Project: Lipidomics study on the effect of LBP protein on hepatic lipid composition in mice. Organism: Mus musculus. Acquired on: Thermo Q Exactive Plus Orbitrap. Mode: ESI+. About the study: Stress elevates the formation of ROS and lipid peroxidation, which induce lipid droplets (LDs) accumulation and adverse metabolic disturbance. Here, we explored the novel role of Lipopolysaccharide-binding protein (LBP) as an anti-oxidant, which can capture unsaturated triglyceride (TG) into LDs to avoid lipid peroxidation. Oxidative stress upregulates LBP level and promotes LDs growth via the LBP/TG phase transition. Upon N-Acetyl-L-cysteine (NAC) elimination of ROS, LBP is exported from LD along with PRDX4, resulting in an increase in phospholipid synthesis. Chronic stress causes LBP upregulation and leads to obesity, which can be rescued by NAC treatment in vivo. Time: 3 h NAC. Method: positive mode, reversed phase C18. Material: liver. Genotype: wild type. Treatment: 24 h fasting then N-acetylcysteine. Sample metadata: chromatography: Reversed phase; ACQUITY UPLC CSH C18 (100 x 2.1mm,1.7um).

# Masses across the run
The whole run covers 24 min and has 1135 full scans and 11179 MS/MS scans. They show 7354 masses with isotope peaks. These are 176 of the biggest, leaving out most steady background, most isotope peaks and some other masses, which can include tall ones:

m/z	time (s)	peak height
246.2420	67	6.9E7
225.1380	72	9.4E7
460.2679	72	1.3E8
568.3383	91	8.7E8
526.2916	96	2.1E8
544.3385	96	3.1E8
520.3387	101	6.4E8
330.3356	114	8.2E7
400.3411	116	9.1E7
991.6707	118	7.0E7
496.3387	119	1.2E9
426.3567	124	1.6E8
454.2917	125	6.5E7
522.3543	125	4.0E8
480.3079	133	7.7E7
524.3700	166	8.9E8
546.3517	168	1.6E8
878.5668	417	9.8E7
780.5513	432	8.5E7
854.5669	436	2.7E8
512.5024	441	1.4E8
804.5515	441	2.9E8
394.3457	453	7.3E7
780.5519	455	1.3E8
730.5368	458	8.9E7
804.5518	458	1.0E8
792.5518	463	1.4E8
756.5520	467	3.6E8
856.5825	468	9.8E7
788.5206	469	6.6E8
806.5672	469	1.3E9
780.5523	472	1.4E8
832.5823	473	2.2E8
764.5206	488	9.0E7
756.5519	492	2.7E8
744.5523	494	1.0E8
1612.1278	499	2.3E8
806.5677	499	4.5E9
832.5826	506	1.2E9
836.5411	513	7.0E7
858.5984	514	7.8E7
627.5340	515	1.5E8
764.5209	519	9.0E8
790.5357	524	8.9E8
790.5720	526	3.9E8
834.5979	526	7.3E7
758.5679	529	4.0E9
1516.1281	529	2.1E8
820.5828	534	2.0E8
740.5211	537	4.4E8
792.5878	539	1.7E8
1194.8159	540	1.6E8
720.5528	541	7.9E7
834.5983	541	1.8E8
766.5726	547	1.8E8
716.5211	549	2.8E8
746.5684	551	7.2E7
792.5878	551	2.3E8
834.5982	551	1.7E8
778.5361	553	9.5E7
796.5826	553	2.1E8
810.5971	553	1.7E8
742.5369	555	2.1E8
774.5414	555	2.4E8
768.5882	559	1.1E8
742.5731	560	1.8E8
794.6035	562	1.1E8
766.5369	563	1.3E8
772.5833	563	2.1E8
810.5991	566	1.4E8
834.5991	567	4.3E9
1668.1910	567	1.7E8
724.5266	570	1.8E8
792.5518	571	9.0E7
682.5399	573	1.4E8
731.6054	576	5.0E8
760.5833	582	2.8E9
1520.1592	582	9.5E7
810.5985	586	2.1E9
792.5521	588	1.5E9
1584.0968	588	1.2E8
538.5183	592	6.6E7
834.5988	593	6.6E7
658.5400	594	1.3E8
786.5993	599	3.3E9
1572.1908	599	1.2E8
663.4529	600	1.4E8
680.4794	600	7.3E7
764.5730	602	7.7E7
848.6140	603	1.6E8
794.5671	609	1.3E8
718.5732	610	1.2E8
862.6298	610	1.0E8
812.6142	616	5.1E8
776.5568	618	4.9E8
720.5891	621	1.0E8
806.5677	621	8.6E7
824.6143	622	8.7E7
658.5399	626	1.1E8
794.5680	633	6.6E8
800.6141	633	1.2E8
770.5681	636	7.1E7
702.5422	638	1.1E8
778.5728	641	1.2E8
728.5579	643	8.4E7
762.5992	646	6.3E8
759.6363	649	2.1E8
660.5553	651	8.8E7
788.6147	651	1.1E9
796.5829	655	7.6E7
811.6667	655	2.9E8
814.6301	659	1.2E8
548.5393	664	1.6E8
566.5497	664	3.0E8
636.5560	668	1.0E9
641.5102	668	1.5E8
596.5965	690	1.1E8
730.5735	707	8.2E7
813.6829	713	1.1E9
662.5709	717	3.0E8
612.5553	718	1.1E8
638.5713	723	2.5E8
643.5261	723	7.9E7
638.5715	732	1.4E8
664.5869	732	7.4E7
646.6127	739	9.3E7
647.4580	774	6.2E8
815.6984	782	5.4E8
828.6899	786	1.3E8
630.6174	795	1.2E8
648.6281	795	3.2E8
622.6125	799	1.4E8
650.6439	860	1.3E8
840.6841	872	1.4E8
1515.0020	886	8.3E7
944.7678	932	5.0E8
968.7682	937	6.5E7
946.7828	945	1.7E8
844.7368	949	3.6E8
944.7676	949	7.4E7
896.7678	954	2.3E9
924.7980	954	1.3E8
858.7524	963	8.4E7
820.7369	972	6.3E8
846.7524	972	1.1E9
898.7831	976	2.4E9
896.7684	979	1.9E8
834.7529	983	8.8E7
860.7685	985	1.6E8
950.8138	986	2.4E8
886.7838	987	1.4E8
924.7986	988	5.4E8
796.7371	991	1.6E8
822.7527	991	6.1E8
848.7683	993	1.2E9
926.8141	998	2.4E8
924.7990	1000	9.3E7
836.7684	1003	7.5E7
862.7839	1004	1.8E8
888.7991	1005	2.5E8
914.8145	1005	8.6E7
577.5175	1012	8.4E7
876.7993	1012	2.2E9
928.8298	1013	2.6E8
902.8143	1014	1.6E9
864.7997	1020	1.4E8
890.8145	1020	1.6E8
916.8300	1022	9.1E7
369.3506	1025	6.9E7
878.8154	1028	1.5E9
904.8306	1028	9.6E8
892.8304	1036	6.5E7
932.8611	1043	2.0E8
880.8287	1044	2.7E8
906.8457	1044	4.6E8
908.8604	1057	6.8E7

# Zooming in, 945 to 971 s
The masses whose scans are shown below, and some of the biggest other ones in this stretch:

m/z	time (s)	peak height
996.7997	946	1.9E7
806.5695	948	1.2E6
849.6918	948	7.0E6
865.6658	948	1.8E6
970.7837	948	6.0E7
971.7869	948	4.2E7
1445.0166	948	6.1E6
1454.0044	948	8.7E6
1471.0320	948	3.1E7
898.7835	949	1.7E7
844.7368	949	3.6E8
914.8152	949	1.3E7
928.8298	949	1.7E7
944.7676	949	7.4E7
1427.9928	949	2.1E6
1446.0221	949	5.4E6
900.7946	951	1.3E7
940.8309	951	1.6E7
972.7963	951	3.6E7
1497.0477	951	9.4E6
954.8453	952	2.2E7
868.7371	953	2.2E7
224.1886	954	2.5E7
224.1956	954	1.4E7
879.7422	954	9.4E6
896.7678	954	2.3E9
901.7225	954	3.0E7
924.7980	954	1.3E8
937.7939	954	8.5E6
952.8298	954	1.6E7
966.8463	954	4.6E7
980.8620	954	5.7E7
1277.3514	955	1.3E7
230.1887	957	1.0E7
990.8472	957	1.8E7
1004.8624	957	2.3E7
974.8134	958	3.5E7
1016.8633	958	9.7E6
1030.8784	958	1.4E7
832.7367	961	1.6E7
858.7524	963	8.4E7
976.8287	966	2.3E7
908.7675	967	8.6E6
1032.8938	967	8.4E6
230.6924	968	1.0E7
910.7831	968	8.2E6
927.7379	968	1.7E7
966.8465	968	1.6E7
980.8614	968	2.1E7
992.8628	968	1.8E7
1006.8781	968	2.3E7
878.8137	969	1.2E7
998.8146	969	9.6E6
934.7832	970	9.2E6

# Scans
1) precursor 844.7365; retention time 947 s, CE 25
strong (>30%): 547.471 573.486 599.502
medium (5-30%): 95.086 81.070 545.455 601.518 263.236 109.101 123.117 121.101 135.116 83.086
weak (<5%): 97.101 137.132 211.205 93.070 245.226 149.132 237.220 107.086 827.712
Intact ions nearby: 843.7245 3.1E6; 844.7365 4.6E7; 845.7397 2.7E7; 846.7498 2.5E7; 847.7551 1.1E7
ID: triacylglycerol; TG 50:4; C53H94O6; [M+NH4]+.
Peaks: 601.518 C39H69O4+ | 599.502 C39H67O4+ | 545.455 C35H61O4+ | 135.116 C10H15+ | 123.117 C9H15+ | 121.101 C9H13+ | 109.101 C8H13+ | 97.101 C7H13+ | 95.086 C7H11+ | 83.086 C6H11+ | 81.070 C6H9+

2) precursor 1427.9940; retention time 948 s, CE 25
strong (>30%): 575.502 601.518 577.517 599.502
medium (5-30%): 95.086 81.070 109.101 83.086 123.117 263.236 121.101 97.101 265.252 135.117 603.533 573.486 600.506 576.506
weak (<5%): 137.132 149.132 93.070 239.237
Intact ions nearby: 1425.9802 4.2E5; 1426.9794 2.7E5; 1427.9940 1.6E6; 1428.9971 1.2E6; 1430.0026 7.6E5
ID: The ion is C79H145O17P2+. Some main peaks are unassigned, so the spectrum may be mixed.

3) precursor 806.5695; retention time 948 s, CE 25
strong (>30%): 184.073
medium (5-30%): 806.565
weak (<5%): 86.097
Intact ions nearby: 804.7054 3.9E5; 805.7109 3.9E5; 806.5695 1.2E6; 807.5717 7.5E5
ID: [M+H]+ of PC 38:6, C46H80NO8P.
Peaks: 806.565 C46H81NO8P+ precursor | 184.073 C5H15NO4P+ | 86.097 C5H12N+

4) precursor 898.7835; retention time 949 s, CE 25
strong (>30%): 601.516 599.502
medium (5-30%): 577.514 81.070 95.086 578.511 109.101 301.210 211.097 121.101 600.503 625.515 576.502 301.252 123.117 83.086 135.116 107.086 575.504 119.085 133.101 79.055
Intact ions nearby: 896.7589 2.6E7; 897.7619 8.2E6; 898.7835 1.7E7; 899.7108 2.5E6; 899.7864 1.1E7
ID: Lipid: TG 54:5 (C57H100O6, [M+NH4]+).
Peaks: 599.502 C39H67O4+ | 576.502 C36H66NO4+ | 575.504 C37H67O4+ | 301.252 C21H33O+ | 211.097 C11H15O4+ | 135.116 C10H15+ | 133.101 C10H13+ | 123.117 C9H15+ | 121.101 C9H13+ | 119.085 C9H11+ | 109.101 C8H13+ | 107.086 C8H11+ | 95.086 C7H11+ | 83.086 C6H11+ | 81.070 C6H9+ | 79.055 C6H7+

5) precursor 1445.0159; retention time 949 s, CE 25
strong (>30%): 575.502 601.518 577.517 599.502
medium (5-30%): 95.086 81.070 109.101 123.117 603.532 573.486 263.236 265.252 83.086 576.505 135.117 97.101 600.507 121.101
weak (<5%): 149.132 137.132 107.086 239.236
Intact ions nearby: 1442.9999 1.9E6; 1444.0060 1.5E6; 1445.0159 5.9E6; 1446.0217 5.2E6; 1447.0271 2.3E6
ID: The ion is C79H148NO17P2+. Some main peaks are unassigned, so the spectrum may be mixed.

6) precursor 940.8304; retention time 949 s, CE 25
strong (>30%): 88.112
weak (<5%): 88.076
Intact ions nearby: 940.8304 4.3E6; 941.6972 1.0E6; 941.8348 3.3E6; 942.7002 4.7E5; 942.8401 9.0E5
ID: Ion formula probably C60H110NO6+.

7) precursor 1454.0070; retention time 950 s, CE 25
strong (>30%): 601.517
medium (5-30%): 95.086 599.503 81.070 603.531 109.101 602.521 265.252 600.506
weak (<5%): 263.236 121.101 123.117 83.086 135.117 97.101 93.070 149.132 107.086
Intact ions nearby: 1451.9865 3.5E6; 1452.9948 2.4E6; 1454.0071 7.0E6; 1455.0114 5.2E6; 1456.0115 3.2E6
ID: The ion is C81H147O17P2+. Some main peaks are unassigned, so the spectrum may be mixed.

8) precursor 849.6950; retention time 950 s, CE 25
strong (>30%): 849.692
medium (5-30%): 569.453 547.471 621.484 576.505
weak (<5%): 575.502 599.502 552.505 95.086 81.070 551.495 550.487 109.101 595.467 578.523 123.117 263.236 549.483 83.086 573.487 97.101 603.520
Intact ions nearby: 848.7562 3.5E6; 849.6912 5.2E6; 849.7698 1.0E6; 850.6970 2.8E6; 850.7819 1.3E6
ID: Elutes with scan 1, and together they fit one molecule, C53H94O6, as [M+NH4]+ there and [M+Na]+ here. So this ion is probably C53H94NaO6+.
Peaks: 849.692 C53H94NaO6+ precursor | 621.484 C39H66NaO4+ | 599.502 C37H68NaO4+ | 569.453 C35H62NaO4+ | 263.236 C16H32NaO+ | 123.117 C9H15+ | 109.101 C8H13+ | 97.101 C7H13+ | 95.086 C7H11+ | 83.086 C6H11+ | 81.070 C6H9+

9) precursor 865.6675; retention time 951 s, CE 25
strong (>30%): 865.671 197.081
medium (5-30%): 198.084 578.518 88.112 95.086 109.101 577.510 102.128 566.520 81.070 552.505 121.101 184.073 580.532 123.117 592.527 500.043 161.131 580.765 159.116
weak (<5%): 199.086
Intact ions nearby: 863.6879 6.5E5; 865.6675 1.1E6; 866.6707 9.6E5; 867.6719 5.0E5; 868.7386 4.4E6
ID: Elutes with scan 1, and the two masses fit one molecule, C53H94O6, as [M+NH4]+ there and [M+K]+ here. The ion is then C53H94KO6+.
Peaks: 865.671 C53H94KO6+ precursor | 578.518 C39H71K+• | 577.510 C39H70K+ | 197.081 C10H13O4+ | 123.117 C9H15+ | 121.101 C9H13+ | 109.101 C8H13+ | 95.086 C7H11+ | 81.070 C6H9+

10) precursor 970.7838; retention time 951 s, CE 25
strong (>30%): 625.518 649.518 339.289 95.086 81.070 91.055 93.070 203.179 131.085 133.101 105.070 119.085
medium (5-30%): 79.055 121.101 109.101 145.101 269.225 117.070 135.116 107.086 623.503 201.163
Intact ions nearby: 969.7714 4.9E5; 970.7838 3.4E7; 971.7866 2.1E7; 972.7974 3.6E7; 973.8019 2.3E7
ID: triacylglycerol; TG 60:11; C63H100O6; [M+NH4]+. Sum composition; the individual chains are not resolved.
Peaks: 649.518 C43H69O4+ | 625.518 C41H69O4+ | 623.503 C41H67O4+ | 339.289 C21H39O3+ | 203.179 C15H23+ | 145.101 C11H13+ | 135.116 C10H15+ | 133.101 C10H13+ | 131.085 C10H11+ | 121.101 C9H13+ | 119.085 C9H11+ | 117.070 C9H9+ | 109.101 C8H13+ | 107.086 C8H11+ | 105.070 C8H9+ | 95.086 C7H11+ | 93.070 C7H9+ | 91.055 C7H7+ | 81.070 C6H9+ | 79.055 C6H7+

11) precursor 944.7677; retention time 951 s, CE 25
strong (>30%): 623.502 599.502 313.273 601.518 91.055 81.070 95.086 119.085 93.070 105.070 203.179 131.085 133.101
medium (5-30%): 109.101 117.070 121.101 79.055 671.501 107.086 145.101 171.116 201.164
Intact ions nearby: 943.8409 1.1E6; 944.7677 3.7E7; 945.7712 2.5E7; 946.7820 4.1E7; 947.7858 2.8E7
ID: Level 3: TG 58:10 | C61H98O6 | [M+NH4]+. Sum composition; the individual chains are not resolved.
Peaks: 623.502 C41H67O4+ | 601.518 C39H69O4+ | 599.502 C39H67O4+ | 203.179 C15H23+ | 201.164 C15H21+ | 145.101 C11H13+ | 133.101 C10H13+ | 131.085 C10H11+ | 121.101 C9H13+ | 119.085 C9H11+ | 117.070 C9H9+ | 109.101 C8H13+ | 107.086 C8H11+ | 105.070 C8H9+ | 95.086 C7H11+ | 93.070 C7H9+ | 91.055 C7H7+ | 81.070 C6H9+ | 79.055 C6H7+

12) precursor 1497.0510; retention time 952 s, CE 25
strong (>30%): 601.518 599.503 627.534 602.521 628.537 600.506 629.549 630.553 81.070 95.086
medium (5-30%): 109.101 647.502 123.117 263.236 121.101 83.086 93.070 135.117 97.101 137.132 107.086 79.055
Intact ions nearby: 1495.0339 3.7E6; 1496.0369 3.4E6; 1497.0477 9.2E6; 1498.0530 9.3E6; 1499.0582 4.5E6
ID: The ion is C83H152NO17P2+. Some main peaks are unassigned, so the spectrum may be mixed.

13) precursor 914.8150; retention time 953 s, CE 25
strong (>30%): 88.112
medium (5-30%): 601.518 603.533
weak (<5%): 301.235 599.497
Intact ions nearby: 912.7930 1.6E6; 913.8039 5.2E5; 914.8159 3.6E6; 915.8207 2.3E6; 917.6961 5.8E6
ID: Ion formula probably C58H108NO6+.
Peaks: 603.533 C39H71O4+ | 601.518 C39H69O4+

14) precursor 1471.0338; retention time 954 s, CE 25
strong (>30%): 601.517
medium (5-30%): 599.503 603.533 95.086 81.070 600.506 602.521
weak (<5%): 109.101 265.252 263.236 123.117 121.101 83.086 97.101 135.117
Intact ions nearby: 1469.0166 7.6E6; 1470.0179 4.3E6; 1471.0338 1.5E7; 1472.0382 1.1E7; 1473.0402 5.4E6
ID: The ion is C81H150NO17P2+. Some main peaks are unassigned, so the spectrum may be mixed.

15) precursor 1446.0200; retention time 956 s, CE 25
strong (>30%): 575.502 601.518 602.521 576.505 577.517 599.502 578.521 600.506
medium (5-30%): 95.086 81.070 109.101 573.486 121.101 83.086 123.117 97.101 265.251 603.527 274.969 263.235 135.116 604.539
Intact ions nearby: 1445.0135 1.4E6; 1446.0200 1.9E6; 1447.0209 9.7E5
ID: The ion is C79H148NO17P2+. The selected precursor is its M+1 isotope peak.

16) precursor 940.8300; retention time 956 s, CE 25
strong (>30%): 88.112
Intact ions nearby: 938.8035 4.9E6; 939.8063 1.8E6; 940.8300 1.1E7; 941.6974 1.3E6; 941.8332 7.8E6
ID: Ion formula probably C60H110NO6+.

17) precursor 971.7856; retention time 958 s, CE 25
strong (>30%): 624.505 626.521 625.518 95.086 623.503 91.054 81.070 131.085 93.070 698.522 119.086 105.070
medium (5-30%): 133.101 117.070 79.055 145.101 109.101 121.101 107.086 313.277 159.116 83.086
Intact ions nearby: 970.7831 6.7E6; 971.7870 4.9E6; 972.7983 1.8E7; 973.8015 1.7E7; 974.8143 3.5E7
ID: The ion is C63H104NO6+. Class: Glycerolipids. The selected precursor is its M+1 isotope peak.

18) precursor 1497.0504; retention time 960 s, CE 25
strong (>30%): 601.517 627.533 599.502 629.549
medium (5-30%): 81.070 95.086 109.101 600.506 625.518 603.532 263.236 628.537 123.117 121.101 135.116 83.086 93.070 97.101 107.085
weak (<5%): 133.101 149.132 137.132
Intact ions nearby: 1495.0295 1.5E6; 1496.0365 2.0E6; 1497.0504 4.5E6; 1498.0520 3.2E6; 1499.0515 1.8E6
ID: The ion is C83H152NO17P2+. Some main peaks are unassigned, so the spectrum may be mixed.

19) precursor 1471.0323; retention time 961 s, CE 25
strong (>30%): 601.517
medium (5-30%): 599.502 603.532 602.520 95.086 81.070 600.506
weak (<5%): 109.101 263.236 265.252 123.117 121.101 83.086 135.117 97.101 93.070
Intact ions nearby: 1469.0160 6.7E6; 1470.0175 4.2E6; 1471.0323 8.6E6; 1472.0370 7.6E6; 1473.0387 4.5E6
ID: The ion is C81H148NO17P2+. The selected precursor is its M+2 isotope peak.

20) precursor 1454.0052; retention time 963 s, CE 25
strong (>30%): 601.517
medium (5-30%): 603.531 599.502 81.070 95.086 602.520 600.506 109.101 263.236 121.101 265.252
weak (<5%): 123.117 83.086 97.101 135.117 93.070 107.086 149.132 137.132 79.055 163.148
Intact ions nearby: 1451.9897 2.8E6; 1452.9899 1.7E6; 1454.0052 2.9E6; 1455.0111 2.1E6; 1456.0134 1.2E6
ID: The ion is C81H147O17P2+. Some main peaks are unassigned, so the spectrum may be mixed.

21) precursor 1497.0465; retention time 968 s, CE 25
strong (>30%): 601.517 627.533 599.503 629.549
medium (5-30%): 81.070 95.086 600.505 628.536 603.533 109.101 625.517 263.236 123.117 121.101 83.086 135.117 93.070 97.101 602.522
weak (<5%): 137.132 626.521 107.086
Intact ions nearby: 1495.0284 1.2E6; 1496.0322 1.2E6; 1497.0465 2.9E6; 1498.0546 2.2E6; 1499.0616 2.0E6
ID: The ion is C83H152NO17P2+. Some main peaks are unassigned, so the spectrum may be mixed.

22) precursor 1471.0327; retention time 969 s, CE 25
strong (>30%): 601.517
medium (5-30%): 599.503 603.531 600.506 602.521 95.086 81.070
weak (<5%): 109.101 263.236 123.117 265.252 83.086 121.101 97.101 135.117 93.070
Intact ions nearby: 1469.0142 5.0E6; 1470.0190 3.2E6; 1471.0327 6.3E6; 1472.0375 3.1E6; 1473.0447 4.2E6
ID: The ion is C81H150NO17P2+. Some main peaks are unassigned, so the spectrum may be mixed.

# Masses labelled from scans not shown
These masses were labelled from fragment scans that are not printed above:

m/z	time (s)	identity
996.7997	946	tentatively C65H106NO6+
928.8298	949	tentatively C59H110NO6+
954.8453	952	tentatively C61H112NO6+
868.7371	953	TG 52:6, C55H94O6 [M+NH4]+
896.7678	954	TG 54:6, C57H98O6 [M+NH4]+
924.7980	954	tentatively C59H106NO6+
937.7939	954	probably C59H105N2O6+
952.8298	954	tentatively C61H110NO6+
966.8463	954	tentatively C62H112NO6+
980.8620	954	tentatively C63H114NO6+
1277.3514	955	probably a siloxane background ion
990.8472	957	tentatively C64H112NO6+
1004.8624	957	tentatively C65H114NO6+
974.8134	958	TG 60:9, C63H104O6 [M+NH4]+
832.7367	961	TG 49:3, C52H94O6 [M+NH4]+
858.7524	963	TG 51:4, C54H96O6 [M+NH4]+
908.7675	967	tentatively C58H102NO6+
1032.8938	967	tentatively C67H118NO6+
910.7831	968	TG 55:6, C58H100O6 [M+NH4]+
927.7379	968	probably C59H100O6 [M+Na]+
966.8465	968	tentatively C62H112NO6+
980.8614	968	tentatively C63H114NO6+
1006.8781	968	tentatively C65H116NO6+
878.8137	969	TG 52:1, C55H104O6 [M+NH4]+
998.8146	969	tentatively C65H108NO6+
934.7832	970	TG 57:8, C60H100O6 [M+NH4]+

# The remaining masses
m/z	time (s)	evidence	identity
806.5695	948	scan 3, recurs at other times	PC 38:6, C46H80NO8P [M+H]+ (perhaps background, or a peak's tail)
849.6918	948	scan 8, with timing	probably [M+Na]+ of the molecule that gives 844.7368 (TG 50:4)
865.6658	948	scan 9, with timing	probably [M+K]+ of the molecule that gives 844.7368 (TG 50:4)
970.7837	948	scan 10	TG 60:11, C63H100O6 [M+NH4]+
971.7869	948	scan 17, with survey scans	probably an isotope peak of 970.7837
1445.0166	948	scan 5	probably C79H148NO17P2+ (the spectrum may be mixed)
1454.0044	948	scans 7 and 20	probably C81H147O17P2+ (the spectrum may be mixed)
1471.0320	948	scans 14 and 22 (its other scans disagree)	probably C81H150NO17P2+ (the spectrum may be mixed)
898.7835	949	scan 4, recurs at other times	TG 54:5, C57H100O6 [M+NH4]+ (perhaps background, or a peak's tail)
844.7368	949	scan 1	TG 50:4, C53H94O6 [M+NH4]+
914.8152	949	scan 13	tentatively C58H108NO6+
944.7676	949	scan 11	TG 58:10, C61H98O6 [M+NH4]+
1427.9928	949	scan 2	probably C79H145O17P2+ (the spectrum may be mixed)
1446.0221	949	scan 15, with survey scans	probably an isotope peak of 1445.0166
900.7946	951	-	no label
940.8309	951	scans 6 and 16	tentatively C60H110NO6+
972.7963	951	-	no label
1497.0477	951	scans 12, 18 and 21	probably C83H152NO17P2+ (the spectrum may be mixed)
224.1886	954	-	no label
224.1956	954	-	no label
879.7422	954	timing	probably [M+H]+ of the molecule that gives 896.7678 (TG 54:6)
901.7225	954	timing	probably [M+Na]+ of the molecule that gives 896.7678 (TG 54:6)
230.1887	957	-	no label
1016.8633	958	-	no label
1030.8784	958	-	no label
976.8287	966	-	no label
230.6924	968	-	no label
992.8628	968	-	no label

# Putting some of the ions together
- At 949 s, 3 masses probably come from one molecule, TG 50:4 (C53H94O6): 844.7368 [M+NH4]+, 849.6918 [M+Na]+ and 865.6658 [M+K]+.
- At 954 s, 3 masses probably come from one molecule, TG 54:6 (C57H98O6): 896.7678 [M+NH4]+, 879.7422 [M+H]+ and 901.7225 [M+Na]+.